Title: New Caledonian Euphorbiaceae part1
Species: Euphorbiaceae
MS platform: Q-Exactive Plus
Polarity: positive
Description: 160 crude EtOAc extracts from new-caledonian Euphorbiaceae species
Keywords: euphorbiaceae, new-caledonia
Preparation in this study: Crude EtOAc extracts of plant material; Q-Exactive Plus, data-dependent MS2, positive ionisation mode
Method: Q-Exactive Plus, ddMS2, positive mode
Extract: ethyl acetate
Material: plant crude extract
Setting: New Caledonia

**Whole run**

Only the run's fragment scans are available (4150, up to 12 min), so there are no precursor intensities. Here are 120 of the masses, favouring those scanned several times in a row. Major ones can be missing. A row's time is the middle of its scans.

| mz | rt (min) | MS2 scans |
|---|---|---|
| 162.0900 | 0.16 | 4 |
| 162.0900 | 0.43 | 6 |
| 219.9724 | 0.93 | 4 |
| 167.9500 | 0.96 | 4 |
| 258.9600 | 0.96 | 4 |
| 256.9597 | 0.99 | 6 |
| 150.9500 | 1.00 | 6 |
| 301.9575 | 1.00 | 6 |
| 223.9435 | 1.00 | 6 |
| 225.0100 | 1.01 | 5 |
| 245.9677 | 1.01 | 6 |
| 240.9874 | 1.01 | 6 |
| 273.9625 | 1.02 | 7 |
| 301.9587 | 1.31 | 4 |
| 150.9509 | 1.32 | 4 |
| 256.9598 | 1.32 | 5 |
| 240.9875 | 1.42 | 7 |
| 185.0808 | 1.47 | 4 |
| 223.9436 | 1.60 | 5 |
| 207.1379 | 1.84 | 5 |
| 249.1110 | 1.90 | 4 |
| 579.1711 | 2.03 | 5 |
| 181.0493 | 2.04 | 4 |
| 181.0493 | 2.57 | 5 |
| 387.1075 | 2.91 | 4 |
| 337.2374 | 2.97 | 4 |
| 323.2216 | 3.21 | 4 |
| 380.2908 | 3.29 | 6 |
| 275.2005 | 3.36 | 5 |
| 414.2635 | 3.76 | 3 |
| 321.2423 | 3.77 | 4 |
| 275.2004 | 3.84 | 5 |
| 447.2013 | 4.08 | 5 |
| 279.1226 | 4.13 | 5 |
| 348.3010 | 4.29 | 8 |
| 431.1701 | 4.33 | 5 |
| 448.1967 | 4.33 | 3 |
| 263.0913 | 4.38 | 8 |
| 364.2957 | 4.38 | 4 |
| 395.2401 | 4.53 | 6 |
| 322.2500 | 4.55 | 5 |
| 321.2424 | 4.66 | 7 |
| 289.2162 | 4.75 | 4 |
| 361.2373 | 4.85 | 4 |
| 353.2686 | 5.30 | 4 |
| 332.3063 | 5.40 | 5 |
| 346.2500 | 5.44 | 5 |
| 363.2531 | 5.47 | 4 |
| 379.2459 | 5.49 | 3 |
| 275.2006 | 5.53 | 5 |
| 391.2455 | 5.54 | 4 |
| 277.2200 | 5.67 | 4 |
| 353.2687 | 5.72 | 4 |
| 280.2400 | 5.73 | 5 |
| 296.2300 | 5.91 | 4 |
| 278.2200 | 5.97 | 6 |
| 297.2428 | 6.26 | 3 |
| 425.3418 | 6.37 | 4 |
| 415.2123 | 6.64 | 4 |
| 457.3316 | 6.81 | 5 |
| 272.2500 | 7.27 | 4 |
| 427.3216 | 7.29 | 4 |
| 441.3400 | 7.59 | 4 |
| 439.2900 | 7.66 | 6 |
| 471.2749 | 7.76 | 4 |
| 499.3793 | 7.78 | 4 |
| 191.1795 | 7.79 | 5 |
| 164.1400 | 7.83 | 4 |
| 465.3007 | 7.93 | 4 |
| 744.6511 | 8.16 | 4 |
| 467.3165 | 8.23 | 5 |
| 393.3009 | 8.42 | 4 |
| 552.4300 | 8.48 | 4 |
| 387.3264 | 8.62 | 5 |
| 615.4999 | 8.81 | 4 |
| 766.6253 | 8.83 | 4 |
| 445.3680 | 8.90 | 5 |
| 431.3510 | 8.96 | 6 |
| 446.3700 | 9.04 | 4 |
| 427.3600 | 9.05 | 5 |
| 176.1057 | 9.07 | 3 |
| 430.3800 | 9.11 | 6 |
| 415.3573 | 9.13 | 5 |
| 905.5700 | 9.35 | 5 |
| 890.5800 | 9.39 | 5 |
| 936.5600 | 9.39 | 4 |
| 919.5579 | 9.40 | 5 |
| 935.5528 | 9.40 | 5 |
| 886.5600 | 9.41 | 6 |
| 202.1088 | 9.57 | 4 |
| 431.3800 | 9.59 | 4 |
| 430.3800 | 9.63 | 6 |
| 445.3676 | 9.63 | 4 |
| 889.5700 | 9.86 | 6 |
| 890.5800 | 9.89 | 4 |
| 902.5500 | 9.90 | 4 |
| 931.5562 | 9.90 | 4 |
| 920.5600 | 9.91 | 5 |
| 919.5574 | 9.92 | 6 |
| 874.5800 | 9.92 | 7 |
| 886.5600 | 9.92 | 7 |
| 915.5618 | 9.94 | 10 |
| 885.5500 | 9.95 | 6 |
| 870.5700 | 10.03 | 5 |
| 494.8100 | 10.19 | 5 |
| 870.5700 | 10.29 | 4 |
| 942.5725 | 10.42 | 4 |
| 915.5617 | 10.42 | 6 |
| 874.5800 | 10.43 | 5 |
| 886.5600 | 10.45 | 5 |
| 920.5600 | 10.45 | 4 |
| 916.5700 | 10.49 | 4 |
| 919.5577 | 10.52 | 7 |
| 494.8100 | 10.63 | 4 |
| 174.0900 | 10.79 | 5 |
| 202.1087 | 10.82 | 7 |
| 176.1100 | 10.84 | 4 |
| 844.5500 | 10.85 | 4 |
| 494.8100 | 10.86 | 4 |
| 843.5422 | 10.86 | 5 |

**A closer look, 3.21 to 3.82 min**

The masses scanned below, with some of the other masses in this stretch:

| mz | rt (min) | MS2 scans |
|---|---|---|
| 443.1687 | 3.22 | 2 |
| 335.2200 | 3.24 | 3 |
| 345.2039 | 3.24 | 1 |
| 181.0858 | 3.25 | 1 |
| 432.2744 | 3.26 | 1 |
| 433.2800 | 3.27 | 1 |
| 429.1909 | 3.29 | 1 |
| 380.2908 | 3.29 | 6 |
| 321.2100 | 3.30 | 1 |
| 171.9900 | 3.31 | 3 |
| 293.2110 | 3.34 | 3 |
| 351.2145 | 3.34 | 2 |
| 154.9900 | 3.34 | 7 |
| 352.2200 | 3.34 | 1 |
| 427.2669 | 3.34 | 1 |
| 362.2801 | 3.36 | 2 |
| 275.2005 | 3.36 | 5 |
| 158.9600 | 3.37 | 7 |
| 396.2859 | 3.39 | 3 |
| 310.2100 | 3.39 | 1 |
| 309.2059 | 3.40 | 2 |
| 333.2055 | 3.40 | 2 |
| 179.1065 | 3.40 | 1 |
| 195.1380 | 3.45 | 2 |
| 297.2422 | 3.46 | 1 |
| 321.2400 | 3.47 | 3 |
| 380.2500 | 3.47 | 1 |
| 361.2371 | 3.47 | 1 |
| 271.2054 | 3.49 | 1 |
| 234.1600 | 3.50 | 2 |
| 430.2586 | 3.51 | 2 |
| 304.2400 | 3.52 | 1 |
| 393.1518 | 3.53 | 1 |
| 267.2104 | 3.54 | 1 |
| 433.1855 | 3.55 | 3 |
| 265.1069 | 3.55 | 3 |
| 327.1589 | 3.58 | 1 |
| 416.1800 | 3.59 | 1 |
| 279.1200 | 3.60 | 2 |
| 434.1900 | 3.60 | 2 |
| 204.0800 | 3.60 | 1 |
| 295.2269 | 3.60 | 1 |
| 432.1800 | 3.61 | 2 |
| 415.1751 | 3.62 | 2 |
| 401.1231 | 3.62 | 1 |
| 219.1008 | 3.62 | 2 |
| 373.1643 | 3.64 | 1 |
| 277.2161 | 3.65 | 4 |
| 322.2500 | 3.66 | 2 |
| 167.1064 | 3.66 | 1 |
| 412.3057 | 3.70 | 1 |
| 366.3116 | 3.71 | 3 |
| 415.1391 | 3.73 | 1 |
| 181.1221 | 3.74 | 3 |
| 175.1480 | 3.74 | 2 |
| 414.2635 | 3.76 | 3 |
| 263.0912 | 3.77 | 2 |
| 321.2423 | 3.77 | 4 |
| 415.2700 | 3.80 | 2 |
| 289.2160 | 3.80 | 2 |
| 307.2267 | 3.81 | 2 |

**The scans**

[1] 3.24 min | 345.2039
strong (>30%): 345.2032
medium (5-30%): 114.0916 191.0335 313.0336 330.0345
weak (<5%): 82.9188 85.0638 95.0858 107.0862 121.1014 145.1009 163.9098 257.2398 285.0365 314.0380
By mass alone: 145.1009 C11H13+, 114.0916 C6H12NO+, 107.0862 C8H11+, 95.0858 C7H11+. No formula scored well. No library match.

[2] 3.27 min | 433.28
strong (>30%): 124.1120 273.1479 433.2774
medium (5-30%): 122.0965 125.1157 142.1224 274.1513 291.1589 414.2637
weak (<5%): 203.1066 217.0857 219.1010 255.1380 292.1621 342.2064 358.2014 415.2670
By mass alone: 142.1224 C8H16NO+, 124.1120 C8H14N+, 122.0965 C8H12N+. No formula scored well. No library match.

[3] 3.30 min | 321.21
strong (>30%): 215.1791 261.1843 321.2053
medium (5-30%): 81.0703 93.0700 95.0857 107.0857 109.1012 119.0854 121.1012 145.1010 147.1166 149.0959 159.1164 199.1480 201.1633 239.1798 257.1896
By mass alone: 159.1164 C12H15+, 145.1010 C11H13+, 119.0854 C9H11+, 109.1012 C8H13+, 107.0857 C8H11+, 95.0857 C7H11+, 93.0700 C7H9+, 81.0703 C6H9+. No formula scored well. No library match.

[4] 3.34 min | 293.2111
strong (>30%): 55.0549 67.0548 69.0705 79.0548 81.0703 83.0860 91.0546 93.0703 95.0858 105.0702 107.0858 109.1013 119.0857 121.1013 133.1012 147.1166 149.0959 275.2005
[M+H-H2O]+ of FA 18:3;O2, C18H30O4; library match, given at the level the spectrum supports.
Fragment ions:
- m/z 275.2005 C18H27O2+ (loss of H2O)
- m/z 149.0959 C10H13O+
- m/z 119.0857 C9H11+
- m/z 109.1013 C8H13+
- m/z 107.0858 C8H11+
- m/z 105.0702 C8H9+
- m/z 95.0858 C7H11+
- m/z 93.0703 C7H9+
- m/z 91.0546 C7H7+
- m/z 83.0860 C6H11+
- m/z 81.0703 C6H9+
- m/z 79.0548 C6H7+
- m/z 69.0705 C5H9+
- m/z 67.0548 C5H7+
- m/z 55.0549 C4H7+

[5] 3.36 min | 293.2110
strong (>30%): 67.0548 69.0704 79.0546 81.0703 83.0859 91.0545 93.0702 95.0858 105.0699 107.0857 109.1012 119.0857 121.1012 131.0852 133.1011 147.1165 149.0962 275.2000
[M+H-2H2O]+ of FA 18:2;O3, C18H32O5; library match, given at the level the spectrum supports.
Fragment ions:
- m/z 275.2000 C18H27O2+ (loss of H2O)
- m/z 149.0962 C10H13O+
- m/z 131.0852 C10H11+
- m/z 119.0857 C9H11+
- m/z 109.1012 C8H13+
- m/z 107.0857 C8H11+
- m/z 105.0699 C8H9+
- m/z 95.0858 C7H11+
- m/z 93.0702 C7H9+
- m/z 91.0545 C7H7+
- m/z 83.0859 C6H11+
- m/z 81.0703 C6H9+
- m/z 79.0546 C6H7+
- m/z 69.0704 C5H9+
- m/z 67.0548 C5H7+

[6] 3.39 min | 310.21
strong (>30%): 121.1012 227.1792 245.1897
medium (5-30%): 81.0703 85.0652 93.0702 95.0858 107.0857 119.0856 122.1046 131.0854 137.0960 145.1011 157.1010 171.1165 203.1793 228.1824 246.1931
By mass alone: 107.0857 C8H11+, 95.0858 C7H11+, 93.0702 C7H9+, 85.0652 C5H9O+, 81.0703 C6H9+. No formula scored well. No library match.

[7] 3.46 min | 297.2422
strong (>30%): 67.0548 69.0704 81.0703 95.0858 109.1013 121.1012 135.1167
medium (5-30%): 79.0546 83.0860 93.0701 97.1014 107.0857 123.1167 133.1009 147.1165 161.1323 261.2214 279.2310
C18H34O4, seen as [M+H-H2O]+: FA 18:1;O2.
Fragment ions:
- m/z 261.2214 C18H29O+ (loss of 2 H2O)
- m/z 161.1323 C12H17+
- m/z 109.1013 C8H13+
- m/z 107.0857 C8H11+
- m/z 97.1014 C7H13+
- m/z 95.0858 C7H11+
- m/z 93.0701 C7H9+
- m/z 83.0860 C6H11+
- m/z 81.0703 C6H9+
- m/z 79.0546 C6H7+
- m/z 69.0704 C5H9+
- m/z 67.0548 C5H7+

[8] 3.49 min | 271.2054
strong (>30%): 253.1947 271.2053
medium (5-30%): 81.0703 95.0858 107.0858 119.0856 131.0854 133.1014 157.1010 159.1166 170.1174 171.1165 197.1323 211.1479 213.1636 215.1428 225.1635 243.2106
By mass alone: 171.1165 C13H15+, 159.1166 C12H15+, 157.1010 C12H13+, 131.0854 C10H11+, 119.0856 C9H11+, 107.0858 C8H11+, 95.0858 C7H11+, 81.0703 C6H9+. No formula scored well. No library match.

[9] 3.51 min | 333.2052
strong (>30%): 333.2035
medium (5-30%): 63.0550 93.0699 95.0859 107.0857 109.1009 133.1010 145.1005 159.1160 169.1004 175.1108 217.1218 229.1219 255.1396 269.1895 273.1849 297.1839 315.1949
By mass alone: 109.1009 C8H13+, 107.0857 C8H11+, 95.0859 C7H11+, 93.0699 C7H9+. No formula scored well. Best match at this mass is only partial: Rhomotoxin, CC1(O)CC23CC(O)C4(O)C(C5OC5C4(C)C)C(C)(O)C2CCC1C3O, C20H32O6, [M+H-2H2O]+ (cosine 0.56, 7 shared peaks).

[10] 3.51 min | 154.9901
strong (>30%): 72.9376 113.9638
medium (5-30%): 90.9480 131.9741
Reads as inorganic or metal-containing ion.

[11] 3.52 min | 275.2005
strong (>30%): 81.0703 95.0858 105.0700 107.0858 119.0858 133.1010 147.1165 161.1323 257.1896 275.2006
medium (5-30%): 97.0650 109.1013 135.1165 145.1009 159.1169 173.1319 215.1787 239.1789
[M+H]+ of C18H26O2. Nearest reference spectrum (5alpha)-Estrane-3,17-dione, CC12CCC3C4CCC(=O)CC4CCC3C1CCC2=O; the fit is partial, so an isomer is as likely.
Fragment ions:
- m/z 275.2006 C18H27O2+ (precursor)
- m/z 257.1896 C18H25O+ (loss of H2O)
- m/z 239.1789 C18H23+ (loss of 2 H2O)
- m/z 215.1787 C16H23+ (loss of C2H4O2)
- m/z 173.1319 C13H17+
- m/z 161.1323 C12H17+
- m/z 159.1169 C12H15+
- m/z 145.1009 C11H13+
- m/z 119.0858 C9H11+
- m/z 109.1013 C8H13+
- m/z 107.0858 C8H11+
- m/z 105.0700 C8H9+
- m/z 97.0650 C6H9O+
- m/z 95.0858 C7H11+
- m/z 81.0703 C6H9+

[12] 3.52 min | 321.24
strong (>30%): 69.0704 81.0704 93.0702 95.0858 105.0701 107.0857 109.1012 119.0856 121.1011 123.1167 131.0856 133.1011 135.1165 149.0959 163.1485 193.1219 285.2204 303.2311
By mass alone: 119.0856 C9H11+, 109.1012 C8H13+, 107.0857 C8H11+, 105.0701 C8H9+, 95.0858 C7H11+, 93.0702 C7H9+, 81.0704 C6H9+, 69.0704 C5H9+. No formula scored well. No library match.

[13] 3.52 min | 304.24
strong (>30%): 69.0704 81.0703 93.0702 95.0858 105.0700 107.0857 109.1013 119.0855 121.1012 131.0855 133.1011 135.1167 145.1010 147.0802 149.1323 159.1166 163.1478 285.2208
By mass alone: 163.1478 C12H19+, 159.1166 C12H15+, 149.1323 C11H17+, 145.1010 C11H13+, 131.0855 C10H11+, 119.0855 C9H11+, 109.1013 C8H13+, 107.0857 C8H11+, 105.0700 C8H9+, 95.0858 C7H11+, 93.0702 C7H9+, 81.0703 C6H9+, 69.0704 C5H9+. No formula scored well. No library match.

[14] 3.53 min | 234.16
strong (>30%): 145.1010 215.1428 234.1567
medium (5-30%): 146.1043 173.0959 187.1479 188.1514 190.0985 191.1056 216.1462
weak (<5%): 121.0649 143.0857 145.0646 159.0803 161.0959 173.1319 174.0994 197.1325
By mass alone: 145.1010 C11H13+, 143.0857 C11H11+, 121.0649 C8H9O+. No formula scored well. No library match.

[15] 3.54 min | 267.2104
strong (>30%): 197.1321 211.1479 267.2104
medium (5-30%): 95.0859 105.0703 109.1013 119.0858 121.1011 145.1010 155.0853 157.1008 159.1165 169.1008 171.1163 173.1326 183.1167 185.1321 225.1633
By mass alone: 173.1326 C13H17+, 169.1008 C13H13+, 159.1165 C12H15+, 157.1008 C12H13+, 155.0853 C12H11+, 145.1010 C11H13+, 119.0858 C9H11+, 109.1013 C8H13+, 105.0703 C8H9+, 95.0859 C7H11+. No formula scored well. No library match.

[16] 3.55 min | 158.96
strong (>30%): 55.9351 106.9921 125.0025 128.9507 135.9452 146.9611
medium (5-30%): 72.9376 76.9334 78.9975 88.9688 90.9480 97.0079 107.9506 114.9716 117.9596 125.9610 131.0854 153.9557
Reads as inorganic or metal-containing ion.

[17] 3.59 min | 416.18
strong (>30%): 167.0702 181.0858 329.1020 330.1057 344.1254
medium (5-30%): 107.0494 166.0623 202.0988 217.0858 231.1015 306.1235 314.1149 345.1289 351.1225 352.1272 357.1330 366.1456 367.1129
Tentative composition C23H27O7+. What was isolated is the M+1 isotope of that ion.

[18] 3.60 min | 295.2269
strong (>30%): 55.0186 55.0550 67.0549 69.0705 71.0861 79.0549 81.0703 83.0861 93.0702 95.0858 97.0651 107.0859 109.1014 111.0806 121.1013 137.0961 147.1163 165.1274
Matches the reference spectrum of FA 18:3;O: C18H30O3, ion [M+H]+. Only the carbons, unsaturation and extra oxygens of the chain are known.
Fragment ions:
- m/z 165.1274 C11H17O+
- m/z 137.0961 C9H13O+
- m/z 109.1014 C8H13+
- m/z 107.0859 C8H11+
- m/z 97.0651 C6H9O+
- m/z 95.0858 C7H11+
- m/z 93.0702 C7H9+
- m/z 83.0861 C6H11+
- m/z 81.0703 C6H9+
- m/z 79.0549 C6H7+
- m/z 71.0861 C5H11+
- m/z 69.0705 C5H9+
- m/z 67.0549 C5H7+
- m/z 55.0550 C4H7+

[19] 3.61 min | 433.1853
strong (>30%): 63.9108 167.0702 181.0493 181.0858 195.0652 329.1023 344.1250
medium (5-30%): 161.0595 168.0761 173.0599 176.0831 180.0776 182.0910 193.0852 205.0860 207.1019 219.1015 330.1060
No formula scored well. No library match.

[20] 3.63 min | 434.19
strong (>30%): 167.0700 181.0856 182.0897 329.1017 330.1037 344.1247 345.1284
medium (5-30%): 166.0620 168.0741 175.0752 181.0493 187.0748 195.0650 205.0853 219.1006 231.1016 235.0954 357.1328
Ion C23H29O8+, likely [M+H]+ of C23H28O8; structure open. What was isolated is the M+1 isotope of that ion.

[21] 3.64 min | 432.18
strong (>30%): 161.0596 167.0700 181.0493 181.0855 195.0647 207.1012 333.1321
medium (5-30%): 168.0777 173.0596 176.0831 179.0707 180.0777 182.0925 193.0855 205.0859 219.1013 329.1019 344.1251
No formula scored well. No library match.

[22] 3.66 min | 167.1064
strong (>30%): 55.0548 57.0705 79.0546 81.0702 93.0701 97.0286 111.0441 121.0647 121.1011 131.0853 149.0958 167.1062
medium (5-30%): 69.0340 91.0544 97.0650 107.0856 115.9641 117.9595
Level 3: C10H14O2 | [M+H]+ | 4-tert-Butylcatechol or isomer | c1(O)ccc(C(C)(C)C)cc1O The spectrum does not separate it from 6-Pentyl-2H-pyran-2-one (CCCCCc1cccc(=O)o1).
Fragment ions:
- m/z 167.1062 C10H15O2+ (precursor)
- m/z 149.0958 C10H13O+ (loss of H2O)
- m/z 131.0853 C10H11+ (loss of 2 H2O)
- m/z 121.0647 C8H9O+ (loss of C2H6O)
- m/z 111.0441 C6H7O2+ (loss of C4H8)
- m/z 107.0856 C8H11+ (loss of C2H4O2)
- m/z 97.0650 C6H9O+ (loss of C4H6O)
- m/z 97.0286 C5H5O2+ (loss of C5H10)
- m/z 93.0701 C7H9+ (loss of C3H6O2)
- m/z 91.0544 C7H7+ (loss of C3H8O2)
- m/z 81.0702 C6H9+ (loss of C4H6O2)
- m/z 79.0546 C6H7+ (loss of C4H8O2)
- m/z 69.0340 C4H5O+ (loss of C6H10O)
- m/z 55.0548 C4H7+

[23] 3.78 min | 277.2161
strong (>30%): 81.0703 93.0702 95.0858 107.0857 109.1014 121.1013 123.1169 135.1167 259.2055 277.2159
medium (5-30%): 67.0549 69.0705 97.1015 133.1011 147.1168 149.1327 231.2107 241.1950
Tentative: FA 18:4 (C18H28O2, [M+H]+).
Fragment ions:
- m/z 277.2159 C18H29O2+ (precursor)
- m/z 259.2055 C18H27O+ (loss of H2O)
- m/z 241.1950 C18H25+ (loss of 2 H2O)
- m/z 149.1327 C11H17+
- m/z 109.1014 C8H13+
- m/z 107.0857 C8H11+
- m/z 97.1015 C7H13+
- m/z 95.0858 C7H11+
- m/z 93.0702 C7H9+
- m/z 81.0703 C6H9+
- m/z 69.0705 C5H9+
- m/z 67.0549 C5H7+

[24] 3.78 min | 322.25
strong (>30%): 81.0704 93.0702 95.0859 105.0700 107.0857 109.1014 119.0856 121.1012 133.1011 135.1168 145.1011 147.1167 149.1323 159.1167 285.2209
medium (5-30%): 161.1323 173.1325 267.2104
By mass alone: 173.1325 C13H17+, 161.1323 C12H17+, 159.1167 C12H15+, 149.1323 C11H17+, 145.1011 C11H13+, 119.0856 C9H11+, 109.1014 C8H13+, 107.0857 C8H11+, 105.0700 C8H9+, 95.0859 C7H11+, 93.0702 C7H9+, 81.0704 C6H9+. No formula scored well. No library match.

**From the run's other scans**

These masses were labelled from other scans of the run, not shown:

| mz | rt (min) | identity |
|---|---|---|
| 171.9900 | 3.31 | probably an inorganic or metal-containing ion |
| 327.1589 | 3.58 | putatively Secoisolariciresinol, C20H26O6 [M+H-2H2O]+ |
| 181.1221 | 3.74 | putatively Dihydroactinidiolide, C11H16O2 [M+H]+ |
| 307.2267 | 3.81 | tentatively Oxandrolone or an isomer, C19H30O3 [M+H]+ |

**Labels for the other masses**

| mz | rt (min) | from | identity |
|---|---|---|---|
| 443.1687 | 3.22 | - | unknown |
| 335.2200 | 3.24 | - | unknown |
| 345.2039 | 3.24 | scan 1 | unknown |
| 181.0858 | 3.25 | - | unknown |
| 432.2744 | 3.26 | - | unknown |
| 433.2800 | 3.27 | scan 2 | unknown |
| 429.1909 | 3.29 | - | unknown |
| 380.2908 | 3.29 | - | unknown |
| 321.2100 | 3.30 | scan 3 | unknown |
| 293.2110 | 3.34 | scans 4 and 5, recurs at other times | putatively FA 18:3;O2, C18H30O4 [M+H-H2O]+ (perhaps background, or a peak's tail) |
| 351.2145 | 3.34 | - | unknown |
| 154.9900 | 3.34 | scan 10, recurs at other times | probably an inorganic or metal-containing ion (perhaps background, or a peak's tail) |
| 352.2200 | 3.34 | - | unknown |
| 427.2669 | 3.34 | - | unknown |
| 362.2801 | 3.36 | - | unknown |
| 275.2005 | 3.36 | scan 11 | tentatively (5alpha)-Estrane-3,17-dione or an isomer, C18H26O2 [M+H]+ |
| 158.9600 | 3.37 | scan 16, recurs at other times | probably an inorganic or metal-containing ion (perhaps background, or a peak's tail) |
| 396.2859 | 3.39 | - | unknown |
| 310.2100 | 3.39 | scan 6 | unknown |
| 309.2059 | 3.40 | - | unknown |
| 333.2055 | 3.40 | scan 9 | unknown |
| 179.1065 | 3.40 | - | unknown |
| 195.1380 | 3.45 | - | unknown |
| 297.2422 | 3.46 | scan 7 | putatively FA 18:1;O2, C18H34O4 [M+H-H2O]+ |
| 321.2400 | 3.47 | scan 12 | unknown |
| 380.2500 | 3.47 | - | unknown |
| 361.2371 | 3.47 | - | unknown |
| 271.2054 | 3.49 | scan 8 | unknown |
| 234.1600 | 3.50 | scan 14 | unknown |
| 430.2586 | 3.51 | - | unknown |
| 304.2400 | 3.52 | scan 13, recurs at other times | unknown (perhaps background, or a peak's tail) |
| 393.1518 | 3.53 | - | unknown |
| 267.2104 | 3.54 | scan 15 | unknown |
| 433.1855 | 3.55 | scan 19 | unknown |
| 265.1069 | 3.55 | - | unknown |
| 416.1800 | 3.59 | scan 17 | perhaps an isotope peak of C23H27O7+ |
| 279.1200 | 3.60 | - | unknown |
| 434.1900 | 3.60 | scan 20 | perhaps an isotope peak of C23H29O8+ |
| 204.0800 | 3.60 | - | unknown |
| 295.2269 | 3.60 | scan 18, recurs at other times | putatively FA 18:3;O, C18H30O3 [M+H]+ (perhaps background, or a peak's tail) |
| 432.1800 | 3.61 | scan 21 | unknown |
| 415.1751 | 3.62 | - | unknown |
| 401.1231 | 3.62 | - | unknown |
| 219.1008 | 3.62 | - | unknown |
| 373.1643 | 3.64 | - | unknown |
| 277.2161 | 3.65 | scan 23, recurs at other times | tentatively FA 18:4 or an isomer, C18H28O2 [M+H]+ (perhaps background, or a peak's tail) |
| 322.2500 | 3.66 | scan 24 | unknown |
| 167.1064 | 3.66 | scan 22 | tentatively 4-tert-Butylcatechol or an isomer, C10H14O2 [M+H]+, usually a lab contaminant |
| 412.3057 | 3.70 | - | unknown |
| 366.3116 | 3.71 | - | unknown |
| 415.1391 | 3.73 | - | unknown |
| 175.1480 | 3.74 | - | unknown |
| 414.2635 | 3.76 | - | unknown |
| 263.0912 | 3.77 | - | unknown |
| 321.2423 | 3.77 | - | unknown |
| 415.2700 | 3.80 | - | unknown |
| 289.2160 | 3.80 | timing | probably [M+H-H2O]+ of the molecule that gives 307.2267 (tentatively Oxandrolone or an isomer) |

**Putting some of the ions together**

- At 3.81 min, 2 masses probably come from one molecule, tentatively Oxandrolone or an isomer (C19H30O3): 307.2267 [M+H]+ and 289.2160 [M+H-H2O]+.